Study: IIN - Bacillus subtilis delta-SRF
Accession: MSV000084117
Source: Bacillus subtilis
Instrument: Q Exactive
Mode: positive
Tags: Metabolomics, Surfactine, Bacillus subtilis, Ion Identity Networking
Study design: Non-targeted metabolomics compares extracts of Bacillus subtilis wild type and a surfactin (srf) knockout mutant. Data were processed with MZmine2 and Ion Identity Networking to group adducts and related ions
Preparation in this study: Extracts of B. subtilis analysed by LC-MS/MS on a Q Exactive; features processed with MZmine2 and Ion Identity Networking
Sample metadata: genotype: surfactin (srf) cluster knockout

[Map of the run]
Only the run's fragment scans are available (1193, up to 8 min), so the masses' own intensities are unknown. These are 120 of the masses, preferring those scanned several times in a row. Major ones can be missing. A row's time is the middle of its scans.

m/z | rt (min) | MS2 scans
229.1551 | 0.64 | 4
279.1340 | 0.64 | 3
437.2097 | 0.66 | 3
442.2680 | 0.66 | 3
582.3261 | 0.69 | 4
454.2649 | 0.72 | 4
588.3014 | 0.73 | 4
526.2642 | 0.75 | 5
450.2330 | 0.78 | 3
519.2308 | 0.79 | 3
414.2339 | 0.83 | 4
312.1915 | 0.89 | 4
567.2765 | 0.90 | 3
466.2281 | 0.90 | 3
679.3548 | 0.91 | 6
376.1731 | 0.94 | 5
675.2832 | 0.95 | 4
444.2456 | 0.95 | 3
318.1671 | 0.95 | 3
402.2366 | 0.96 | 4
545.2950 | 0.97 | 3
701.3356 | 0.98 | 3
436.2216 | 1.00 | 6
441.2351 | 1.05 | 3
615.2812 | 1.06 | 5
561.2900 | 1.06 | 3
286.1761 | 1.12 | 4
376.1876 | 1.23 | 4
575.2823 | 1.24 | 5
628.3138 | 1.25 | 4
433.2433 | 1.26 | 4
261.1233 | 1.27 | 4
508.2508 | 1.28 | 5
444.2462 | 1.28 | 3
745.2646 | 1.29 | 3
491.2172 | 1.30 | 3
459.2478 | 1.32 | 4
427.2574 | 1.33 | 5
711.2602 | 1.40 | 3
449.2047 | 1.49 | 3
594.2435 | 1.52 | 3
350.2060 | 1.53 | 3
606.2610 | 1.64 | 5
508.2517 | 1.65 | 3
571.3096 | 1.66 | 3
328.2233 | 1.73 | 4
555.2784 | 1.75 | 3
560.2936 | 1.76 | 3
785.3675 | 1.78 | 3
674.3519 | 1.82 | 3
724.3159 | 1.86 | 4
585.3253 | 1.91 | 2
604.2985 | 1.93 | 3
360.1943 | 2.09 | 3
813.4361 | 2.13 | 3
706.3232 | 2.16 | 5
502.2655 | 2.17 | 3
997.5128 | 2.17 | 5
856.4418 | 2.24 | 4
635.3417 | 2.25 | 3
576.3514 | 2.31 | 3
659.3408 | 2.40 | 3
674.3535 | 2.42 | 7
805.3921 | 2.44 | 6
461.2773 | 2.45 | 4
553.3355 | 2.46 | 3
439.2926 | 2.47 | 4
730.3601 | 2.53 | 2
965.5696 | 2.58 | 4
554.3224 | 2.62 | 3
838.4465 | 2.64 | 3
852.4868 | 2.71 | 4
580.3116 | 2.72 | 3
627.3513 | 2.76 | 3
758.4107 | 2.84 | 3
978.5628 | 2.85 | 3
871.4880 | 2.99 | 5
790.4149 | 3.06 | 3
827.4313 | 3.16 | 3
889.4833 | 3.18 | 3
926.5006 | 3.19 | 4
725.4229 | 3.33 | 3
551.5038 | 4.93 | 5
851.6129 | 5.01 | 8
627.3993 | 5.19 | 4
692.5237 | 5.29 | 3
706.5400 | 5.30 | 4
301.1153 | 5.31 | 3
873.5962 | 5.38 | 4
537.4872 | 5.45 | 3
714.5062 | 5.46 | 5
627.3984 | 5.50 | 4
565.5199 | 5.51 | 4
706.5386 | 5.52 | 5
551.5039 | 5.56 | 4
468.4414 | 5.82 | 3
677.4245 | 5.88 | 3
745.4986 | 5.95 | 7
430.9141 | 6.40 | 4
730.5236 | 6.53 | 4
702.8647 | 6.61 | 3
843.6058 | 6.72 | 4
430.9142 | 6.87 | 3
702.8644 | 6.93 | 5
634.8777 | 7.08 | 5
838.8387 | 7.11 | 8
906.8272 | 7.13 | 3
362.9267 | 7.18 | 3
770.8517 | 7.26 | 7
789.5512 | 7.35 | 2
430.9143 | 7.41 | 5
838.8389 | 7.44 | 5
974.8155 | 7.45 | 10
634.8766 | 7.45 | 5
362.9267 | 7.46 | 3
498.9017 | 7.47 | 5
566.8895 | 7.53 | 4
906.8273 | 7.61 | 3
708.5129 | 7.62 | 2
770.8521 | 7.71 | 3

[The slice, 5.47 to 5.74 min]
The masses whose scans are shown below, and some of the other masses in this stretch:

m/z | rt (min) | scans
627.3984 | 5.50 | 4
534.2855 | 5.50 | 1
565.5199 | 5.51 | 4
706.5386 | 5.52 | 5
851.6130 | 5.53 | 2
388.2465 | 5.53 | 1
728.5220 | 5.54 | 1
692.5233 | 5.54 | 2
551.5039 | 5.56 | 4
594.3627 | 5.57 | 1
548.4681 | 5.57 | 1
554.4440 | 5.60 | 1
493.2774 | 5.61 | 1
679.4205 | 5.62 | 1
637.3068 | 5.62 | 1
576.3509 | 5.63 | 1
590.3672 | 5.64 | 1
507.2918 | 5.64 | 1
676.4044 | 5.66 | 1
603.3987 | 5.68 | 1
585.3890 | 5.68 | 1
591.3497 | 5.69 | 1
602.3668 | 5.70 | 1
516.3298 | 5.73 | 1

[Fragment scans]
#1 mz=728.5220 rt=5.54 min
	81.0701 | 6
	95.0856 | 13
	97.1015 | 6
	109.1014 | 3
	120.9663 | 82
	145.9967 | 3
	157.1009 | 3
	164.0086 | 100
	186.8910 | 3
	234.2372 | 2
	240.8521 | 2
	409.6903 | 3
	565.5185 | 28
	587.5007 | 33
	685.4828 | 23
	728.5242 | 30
[M+Na]+ of PE 33:0, C38H76NO8P.
Peaks:
- m/z 728.5242 C38H76NNaO8P+ (precursor)
- m/z 587.5007 C36H68NaO4+
- m/z 164.0086 C2H8NNaO4P+
- m/z 97.1015 C7H13+
- m/z 95.0856 C7H11+
- m/z 81.0701 C6H9+

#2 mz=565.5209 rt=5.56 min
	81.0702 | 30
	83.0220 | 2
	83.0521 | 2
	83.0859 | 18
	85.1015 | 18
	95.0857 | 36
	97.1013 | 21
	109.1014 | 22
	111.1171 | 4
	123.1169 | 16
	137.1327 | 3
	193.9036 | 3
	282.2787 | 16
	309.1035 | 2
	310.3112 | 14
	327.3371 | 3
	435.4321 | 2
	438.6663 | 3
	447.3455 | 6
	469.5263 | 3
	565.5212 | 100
Ion formula probably C36H69O4+.
Peaks:
- m/z 565.5212 C36H69O4+ (precursor)
- m/z 137.1327 C10H17+
- m/z 123.1169 C9H15+
- m/z 111.1171 C8H15+
- m/z 109.1014 C8H13+
- m/z 97.1013 C7H13+
- m/z 95.0857 C7H11+
- m/z 85.1015 C6H13+
- m/z 83.0859 C6H11+
- m/z 81.0702 C6H9+

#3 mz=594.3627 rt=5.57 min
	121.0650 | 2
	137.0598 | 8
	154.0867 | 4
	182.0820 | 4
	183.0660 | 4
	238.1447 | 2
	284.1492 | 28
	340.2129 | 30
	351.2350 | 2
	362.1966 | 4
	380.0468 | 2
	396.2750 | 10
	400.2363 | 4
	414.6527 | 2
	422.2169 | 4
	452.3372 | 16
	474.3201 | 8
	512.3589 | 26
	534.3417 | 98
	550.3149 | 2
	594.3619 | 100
C30H53NNaO9+; most likely C30H53NO9 as [M+Na]+. No structure assigned.
Peaks:
- m/z 594.3619 C30H53NNaO9+ (precursor)
- m/z 534.3417 C28H49NNaO7+ loss of C2H4O2
- m/z 422.2169 C20H33NNaO7+
- m/z 396.2750 C22H38NO5+
- m/z 340.2129 C18H30NO5+
- m/z 284.1492 C14H22NO5+
- m/z 182.0820 C9H12NO3+
- m/z 154.0867 C8H12NO2+
- m/z 137.0598 C8H9O2+

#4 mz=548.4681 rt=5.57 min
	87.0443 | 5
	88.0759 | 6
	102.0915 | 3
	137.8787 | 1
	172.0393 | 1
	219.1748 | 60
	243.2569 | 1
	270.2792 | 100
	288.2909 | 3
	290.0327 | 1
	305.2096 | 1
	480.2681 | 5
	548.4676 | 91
Formula only (level 4): ion C34H62NO4+; adduct uncertain.
Peaks:
- m/z 548.4676 C34H62NO4+ (precursor)
- m/z 270.2792 C17H36NO+
- m/z 219.1748 C15H23O+
- m/z 87.0443 C4H7O2+

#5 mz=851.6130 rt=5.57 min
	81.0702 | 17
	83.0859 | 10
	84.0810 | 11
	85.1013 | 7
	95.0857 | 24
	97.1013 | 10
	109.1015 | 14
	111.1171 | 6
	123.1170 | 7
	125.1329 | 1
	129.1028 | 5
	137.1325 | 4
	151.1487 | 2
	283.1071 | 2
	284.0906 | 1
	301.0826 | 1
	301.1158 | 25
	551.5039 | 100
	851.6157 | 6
C44H88N2O11P+; most likely C44H87N2O11P as [M+H]+. No structure assigned.
Peaks:
- m/z 851.6157 C44H88N2O11P+ (precursor)
- m/z 551.5039 C35H67O4+
- m/z 137.1325 C10H17+
- m/z 129.1028 C6H13N2O+
- m/z 123.1170 C9H15+
- m/z 111.1171 C8H15+
- m/z 109.1015 C8H13+
- m/z 97.1013 C7H13+
- m/z 95.0857 C7H11+
- m/z 85.1013 C6H13+
- m/z 84.0810 C5H10N+
- m/z 83.0859 C6H11+
- m/z 81.0702 C6H9+
Possible structures for C44H87N2O11P [M+H]+ (probability):
- 29% CCC(C)CCCCCCCCCCCCC(=O)OCC(COP(=O)(O)OCC(O)COC(=O)C(N)CCCCN)OC(=O)CCCCCCCCCCC(C)CC
- 17% CCCCCCCCCCCCCCCC(=O)OCC(COP(=O)(O)OCC(O)COC(=O)C(N)CCCCN)OC(=O)CCCCCCCCCCCCCCC
- 13% CCCCCCCCCCCCCCCCC(=O)OCC(COP(=O)(O)OCC(O)COC(=O)C(N)CCCCN)OC(=O)CCCCCCCCCCCCCC
- 41% not listed

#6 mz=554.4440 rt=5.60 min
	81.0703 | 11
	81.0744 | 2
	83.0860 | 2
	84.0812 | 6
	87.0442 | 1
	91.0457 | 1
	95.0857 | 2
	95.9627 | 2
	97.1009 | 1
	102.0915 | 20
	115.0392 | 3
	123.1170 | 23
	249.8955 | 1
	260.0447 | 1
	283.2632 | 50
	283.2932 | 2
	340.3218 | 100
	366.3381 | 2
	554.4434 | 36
Composition C32H60NO6+; not identified further.
Peaks:
- m/z 554.4434 C32H60NO6+ (precursor)
- m/z 340.3218 C21H42NO2+
- m/z 283.2632 C18H35O2+
- m/z 123.1170 C9H15+
- m/z 102.0915 C5H12NO+
- m/z 84.0812 C5H10N+
- m/z 81.0703 C6H9+

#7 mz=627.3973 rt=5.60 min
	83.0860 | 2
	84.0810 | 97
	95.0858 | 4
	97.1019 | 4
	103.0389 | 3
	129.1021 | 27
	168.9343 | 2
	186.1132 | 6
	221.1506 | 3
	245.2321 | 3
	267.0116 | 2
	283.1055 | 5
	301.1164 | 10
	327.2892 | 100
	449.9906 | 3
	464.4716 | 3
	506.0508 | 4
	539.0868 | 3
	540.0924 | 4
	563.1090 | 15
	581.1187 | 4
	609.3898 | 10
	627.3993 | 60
Small ions: 84.0810 C5H10N+. Ranked ion formulas (unconfirmed): C29H60N2O10P+, score 0.27; C31H55N4O9+, score 0.23.

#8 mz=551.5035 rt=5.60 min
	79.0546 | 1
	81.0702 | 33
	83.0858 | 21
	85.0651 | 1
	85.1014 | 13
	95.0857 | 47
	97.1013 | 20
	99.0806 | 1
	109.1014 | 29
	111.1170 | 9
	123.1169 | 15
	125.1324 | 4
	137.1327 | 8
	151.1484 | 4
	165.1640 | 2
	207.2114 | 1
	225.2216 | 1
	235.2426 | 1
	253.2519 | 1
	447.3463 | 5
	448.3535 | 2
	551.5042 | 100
Ion formula probably C35H67O4+. Class: Glycerolipids.
Peaks:
- m/z 551.5042 C35H67O4+ (precursor)
- m/z 151.1484 C11H19+
- m/z 137.1327 C10H17+
- m/z 125.1324 C9H17+
- m/z 123.1169 C9H15+
- m/z 111.1170 C8H15+
- m/z 109.1014 C8H13+
- m/z 97.1013 C7H13+
- m/z 95.0857 C7H11+
- m/z 85.1014 C6H13+
- m/z 83.0858 C6H11+
- m/z 81.0702 C6H9+

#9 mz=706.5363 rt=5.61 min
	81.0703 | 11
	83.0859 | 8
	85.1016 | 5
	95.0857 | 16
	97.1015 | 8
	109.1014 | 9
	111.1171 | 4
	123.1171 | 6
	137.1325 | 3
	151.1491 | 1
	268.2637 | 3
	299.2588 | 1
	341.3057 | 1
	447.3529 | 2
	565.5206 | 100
Comes out with scan 1, and together they fit one molecule, C38H76NO8P, as [M+Na]+ there and [M+H]+ here. Lipid: PE 33:0 (C38H76NO8P, [M+H]+).
Peaks:
- m/z 565.5206 C36H69O4+
- m/z 123.1171 C9H15+
- m/z 109.1014 C8H13+
- m/z 97.1015 C7H13+
- m/z 95.0857 C7H11+
- m/z 85.1016 C6H13+
- m/z 83.0859 C6H11+
- m/z 81.0703 C6H9+

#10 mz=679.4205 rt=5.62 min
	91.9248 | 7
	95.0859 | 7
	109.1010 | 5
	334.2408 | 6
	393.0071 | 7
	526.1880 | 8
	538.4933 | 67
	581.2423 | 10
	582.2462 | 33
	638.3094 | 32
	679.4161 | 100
Small ions: 109.1010 C8H13+, 95.0859 C7H11+.

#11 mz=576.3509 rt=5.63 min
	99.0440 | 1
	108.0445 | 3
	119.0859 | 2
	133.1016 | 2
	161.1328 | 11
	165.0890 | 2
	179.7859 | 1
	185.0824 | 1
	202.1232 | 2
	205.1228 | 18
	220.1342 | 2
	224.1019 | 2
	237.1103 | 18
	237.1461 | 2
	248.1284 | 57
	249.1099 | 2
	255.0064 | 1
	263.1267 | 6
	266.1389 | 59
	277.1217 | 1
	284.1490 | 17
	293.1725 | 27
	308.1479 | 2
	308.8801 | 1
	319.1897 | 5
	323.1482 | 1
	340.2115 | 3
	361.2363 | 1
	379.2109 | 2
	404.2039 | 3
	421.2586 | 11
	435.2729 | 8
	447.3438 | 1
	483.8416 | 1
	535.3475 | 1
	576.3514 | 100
Composition C30H51NNaO8+; not identified further. Another ion of the same compound would help confirm this.
Peaks:
- m/z 576.3514 C30H51NNaO8+ (precursor)
- m/z 404.2039 C20H31NNaO6+
- m/z 293.1725 C15H26NaO4+
- m/z 284.1490 C14H22NO5+
- m/z 266.1389 C14H20NO4+
- m/z 263.1267 C13H20NaO4+
- m/z 248.1284 C14H18NO3+
- m/z 237.1103 C11H18NaO4+
- m/z 205.1228 C13H17O2+
- m/z 161.1328 C12H17+
- m/z 108.0445 C6H6NO+

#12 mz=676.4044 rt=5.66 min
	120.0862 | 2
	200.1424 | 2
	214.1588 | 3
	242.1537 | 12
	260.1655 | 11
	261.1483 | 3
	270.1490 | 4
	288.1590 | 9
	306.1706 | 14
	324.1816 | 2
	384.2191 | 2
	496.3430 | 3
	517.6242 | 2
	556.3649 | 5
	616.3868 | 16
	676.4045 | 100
Losses from the precursor: C6H12O6 to 496.3430. Ranked ion formulas (unconfirmed): C37H58NO10+, score 0.14.

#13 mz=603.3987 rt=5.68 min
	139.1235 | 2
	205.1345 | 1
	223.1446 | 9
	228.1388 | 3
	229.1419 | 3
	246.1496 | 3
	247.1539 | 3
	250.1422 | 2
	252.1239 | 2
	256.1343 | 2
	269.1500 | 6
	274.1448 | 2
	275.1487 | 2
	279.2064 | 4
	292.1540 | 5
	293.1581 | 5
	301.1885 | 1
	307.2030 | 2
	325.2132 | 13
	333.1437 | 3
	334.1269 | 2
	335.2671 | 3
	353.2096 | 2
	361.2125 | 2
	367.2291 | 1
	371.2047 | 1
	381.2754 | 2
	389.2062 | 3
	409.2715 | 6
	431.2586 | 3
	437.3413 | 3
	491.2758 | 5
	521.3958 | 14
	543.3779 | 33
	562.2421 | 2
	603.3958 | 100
Losses from the precursor: C2H4O2 to 543.3779. Small ions: 139.1235 C8H15N2+.

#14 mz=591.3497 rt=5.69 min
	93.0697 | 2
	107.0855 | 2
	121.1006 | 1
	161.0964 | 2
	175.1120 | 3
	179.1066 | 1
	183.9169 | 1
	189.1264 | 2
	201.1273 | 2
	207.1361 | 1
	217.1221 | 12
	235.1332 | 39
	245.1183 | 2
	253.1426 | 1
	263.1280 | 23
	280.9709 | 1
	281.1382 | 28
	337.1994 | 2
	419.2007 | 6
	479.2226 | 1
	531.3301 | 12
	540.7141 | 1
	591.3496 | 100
Losses from the precursor: C2H4O2 to 531.3301. Small ions: 107.0855 C8H11+, 93.0697 C7H9+.

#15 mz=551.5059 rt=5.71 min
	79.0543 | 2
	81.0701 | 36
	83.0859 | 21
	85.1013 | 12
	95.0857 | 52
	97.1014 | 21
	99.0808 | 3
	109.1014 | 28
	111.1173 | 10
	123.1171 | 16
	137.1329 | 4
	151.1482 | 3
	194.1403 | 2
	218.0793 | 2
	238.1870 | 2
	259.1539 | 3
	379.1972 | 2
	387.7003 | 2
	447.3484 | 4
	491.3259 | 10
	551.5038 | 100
Ion formula probably C35H67O4+.
Peaks:
- m/z 551.5038 C35H67O4+ (precursor)
- m/z 151.1482 C11H19+
- m/z 137.1329 C10H17+
- m/z 123.1171 C9H15+
- m/z 111.1173 C8H15+
- m/z 109.1014 C8H13+
- m/z 99.0808 C6H11O+
- m/z 97.1014 C7H13+
- m/z 95.0857 C7H11+
- m/z 85.1013 C6H13+
- m/z 83.0859 C6H11+
- m/z 81.0701 C6H9+
- m/z 79.0543 C6H7+

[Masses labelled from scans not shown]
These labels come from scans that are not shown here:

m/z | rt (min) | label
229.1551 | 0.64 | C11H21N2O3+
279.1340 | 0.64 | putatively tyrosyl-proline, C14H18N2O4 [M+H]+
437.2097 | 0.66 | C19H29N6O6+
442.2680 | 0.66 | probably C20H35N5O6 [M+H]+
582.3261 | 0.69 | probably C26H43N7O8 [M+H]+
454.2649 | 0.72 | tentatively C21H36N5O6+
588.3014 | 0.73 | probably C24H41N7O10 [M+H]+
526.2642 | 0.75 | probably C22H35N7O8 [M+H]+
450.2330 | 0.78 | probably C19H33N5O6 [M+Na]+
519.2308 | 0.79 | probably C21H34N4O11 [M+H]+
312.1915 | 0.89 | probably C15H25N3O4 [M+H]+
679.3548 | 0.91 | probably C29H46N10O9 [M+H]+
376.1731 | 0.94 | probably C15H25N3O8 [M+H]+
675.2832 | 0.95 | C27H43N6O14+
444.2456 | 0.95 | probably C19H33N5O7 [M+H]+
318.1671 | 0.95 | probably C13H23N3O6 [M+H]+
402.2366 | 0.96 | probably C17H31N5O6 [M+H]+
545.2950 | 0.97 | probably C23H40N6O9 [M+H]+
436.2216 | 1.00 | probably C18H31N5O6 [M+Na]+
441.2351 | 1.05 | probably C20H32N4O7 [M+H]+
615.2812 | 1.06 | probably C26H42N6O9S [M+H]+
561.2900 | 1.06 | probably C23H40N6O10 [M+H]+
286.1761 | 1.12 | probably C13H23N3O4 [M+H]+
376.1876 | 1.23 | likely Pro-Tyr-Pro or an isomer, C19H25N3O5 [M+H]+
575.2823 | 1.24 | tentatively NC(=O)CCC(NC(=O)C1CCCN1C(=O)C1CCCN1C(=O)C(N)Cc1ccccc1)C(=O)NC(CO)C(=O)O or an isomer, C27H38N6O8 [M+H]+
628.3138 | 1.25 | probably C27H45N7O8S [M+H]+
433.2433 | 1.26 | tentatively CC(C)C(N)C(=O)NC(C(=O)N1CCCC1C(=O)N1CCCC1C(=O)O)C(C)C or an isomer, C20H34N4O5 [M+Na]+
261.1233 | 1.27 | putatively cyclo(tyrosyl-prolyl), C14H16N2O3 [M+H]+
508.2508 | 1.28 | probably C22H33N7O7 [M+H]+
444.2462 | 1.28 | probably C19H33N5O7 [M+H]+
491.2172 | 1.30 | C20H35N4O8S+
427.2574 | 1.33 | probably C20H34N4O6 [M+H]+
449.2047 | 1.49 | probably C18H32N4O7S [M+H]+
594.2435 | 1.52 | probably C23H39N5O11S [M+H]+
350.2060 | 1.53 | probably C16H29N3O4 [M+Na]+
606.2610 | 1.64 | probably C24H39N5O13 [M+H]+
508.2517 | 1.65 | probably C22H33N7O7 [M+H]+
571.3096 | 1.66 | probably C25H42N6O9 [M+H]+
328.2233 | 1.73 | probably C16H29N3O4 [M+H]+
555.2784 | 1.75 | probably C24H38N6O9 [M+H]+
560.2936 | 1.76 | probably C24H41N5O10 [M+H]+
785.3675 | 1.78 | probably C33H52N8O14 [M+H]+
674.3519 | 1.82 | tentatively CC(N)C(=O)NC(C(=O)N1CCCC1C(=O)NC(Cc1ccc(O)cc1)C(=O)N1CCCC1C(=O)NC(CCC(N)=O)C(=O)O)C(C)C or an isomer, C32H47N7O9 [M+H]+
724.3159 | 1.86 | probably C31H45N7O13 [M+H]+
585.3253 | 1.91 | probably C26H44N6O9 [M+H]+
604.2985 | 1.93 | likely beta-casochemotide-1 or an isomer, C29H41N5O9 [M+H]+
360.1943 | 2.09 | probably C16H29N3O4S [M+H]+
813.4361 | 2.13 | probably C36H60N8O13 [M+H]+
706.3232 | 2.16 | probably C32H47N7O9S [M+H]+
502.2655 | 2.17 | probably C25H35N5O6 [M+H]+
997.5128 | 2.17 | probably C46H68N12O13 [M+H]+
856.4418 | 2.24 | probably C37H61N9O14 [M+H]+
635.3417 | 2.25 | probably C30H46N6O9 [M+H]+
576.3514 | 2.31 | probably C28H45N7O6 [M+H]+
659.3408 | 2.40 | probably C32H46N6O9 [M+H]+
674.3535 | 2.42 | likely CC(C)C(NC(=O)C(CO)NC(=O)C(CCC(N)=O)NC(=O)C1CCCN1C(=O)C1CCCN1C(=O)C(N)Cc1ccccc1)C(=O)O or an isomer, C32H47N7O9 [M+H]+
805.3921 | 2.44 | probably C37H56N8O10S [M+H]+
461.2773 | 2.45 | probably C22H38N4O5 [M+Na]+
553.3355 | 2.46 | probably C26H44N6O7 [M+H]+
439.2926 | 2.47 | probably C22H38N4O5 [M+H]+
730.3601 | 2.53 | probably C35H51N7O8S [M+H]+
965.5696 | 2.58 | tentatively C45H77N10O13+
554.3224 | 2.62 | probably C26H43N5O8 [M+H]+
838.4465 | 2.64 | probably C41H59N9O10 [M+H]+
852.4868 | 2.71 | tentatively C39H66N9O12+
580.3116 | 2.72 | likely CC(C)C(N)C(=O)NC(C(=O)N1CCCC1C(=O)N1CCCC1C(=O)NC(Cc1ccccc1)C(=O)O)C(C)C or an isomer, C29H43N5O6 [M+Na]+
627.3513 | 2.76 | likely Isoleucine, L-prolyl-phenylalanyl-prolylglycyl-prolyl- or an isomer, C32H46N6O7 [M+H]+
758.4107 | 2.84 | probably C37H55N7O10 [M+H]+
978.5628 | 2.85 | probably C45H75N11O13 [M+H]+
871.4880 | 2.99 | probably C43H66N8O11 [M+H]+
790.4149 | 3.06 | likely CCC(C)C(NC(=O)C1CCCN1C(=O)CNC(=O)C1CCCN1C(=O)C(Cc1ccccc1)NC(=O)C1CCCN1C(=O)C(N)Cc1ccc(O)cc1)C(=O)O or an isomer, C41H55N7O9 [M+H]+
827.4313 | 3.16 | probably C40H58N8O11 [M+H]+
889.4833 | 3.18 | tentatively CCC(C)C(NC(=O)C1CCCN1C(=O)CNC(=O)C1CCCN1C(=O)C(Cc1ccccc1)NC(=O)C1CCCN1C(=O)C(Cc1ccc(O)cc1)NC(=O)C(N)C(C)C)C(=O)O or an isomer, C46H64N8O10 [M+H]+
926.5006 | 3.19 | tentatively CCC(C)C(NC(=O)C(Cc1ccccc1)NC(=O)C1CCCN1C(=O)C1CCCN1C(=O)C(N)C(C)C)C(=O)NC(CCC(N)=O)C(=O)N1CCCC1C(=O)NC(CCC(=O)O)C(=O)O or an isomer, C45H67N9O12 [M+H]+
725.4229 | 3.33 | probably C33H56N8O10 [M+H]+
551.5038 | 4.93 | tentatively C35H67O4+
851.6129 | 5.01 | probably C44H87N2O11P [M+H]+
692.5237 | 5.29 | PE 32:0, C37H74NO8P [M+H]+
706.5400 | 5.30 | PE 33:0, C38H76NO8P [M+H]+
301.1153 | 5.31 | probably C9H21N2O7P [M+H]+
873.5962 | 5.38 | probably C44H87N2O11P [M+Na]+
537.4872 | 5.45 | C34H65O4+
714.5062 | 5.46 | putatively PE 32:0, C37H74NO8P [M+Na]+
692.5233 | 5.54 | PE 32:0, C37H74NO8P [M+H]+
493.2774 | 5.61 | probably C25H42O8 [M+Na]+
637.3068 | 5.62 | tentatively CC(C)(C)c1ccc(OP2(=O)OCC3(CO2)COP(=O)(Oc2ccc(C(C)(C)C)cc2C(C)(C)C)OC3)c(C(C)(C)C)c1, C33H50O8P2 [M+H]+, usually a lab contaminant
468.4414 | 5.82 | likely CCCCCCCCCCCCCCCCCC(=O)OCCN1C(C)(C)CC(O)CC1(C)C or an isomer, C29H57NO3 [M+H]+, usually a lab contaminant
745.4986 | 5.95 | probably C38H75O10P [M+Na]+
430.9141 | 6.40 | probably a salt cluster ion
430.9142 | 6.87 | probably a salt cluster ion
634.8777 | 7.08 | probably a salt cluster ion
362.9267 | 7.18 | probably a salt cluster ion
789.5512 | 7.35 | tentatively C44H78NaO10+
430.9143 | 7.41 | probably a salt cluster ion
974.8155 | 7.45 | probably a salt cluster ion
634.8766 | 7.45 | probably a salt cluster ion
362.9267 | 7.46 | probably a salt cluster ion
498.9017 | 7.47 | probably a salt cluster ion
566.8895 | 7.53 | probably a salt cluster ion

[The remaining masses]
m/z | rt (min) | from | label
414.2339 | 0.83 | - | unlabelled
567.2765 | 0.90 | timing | probably [M+Na]+ of the molecule that gives 545.2950 (C23H40N6O9)
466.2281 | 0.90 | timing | probably [M+Na]+ of the molecule that gives 444.2456 (C19H33N5O7)
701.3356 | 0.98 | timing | probably [M+Na]+ of the molecule that gives 679.3548 (C29H46N10O9)
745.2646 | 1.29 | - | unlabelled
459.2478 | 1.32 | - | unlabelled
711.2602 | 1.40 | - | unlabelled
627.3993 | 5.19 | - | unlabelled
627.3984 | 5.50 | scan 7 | unlabelled
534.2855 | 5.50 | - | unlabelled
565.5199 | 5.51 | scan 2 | tentatively C36H69O4+
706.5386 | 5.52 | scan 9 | PE 33:0, C38H76NO8P [M+H]+
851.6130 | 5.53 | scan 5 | probably C44H87N2O11P [M+H]+
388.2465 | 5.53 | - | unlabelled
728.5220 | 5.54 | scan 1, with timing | probably [M+Na]+ of the molecule that gives 706.5386 (PE 33:0)
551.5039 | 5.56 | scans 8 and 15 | tentatively C35H67O4+
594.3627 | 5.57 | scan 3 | probably C30H53NO9 [M+Na]+
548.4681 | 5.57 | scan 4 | C34H62NO4+
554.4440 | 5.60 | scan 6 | C32H60NO6+
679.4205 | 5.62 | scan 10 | unlabelled
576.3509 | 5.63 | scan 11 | probably C30H51NNaO8+
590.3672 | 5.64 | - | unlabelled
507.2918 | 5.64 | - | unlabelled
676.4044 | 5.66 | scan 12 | unlabelled
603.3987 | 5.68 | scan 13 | unlabelled
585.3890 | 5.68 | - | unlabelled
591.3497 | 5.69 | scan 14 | unlabelled
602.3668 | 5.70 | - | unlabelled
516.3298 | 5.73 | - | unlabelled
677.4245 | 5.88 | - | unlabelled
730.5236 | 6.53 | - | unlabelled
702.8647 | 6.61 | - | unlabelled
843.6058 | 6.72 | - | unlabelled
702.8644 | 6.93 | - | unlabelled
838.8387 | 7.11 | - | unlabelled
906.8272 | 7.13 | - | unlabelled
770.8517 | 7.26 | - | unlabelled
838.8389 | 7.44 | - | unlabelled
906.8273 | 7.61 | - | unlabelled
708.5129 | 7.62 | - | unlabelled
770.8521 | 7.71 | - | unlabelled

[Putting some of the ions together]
- At 0.91 min, 2 masses probably come from one molecule, C29H46N10O9: 679.3548 [M+H]+ and 701.3356 [M+Na]+.
- At 0.95 min, 2 masses probably come from one molecule, C19H33N5O7: 444.2456 [M+H]+ and 466.2281 [M+Na]+.
- At 0.97 min, 2 masses probably come from one molecule, C23H40N6O9: 545.2950 [M+H]+ and 567.2765 [M+Na]+.
- At 5.52 min, 2 masses probably come from one molecule, PE 33:0 (C38H76NO8P): 706.5386 [M+H]+ and 728.5220 [M+Na]+.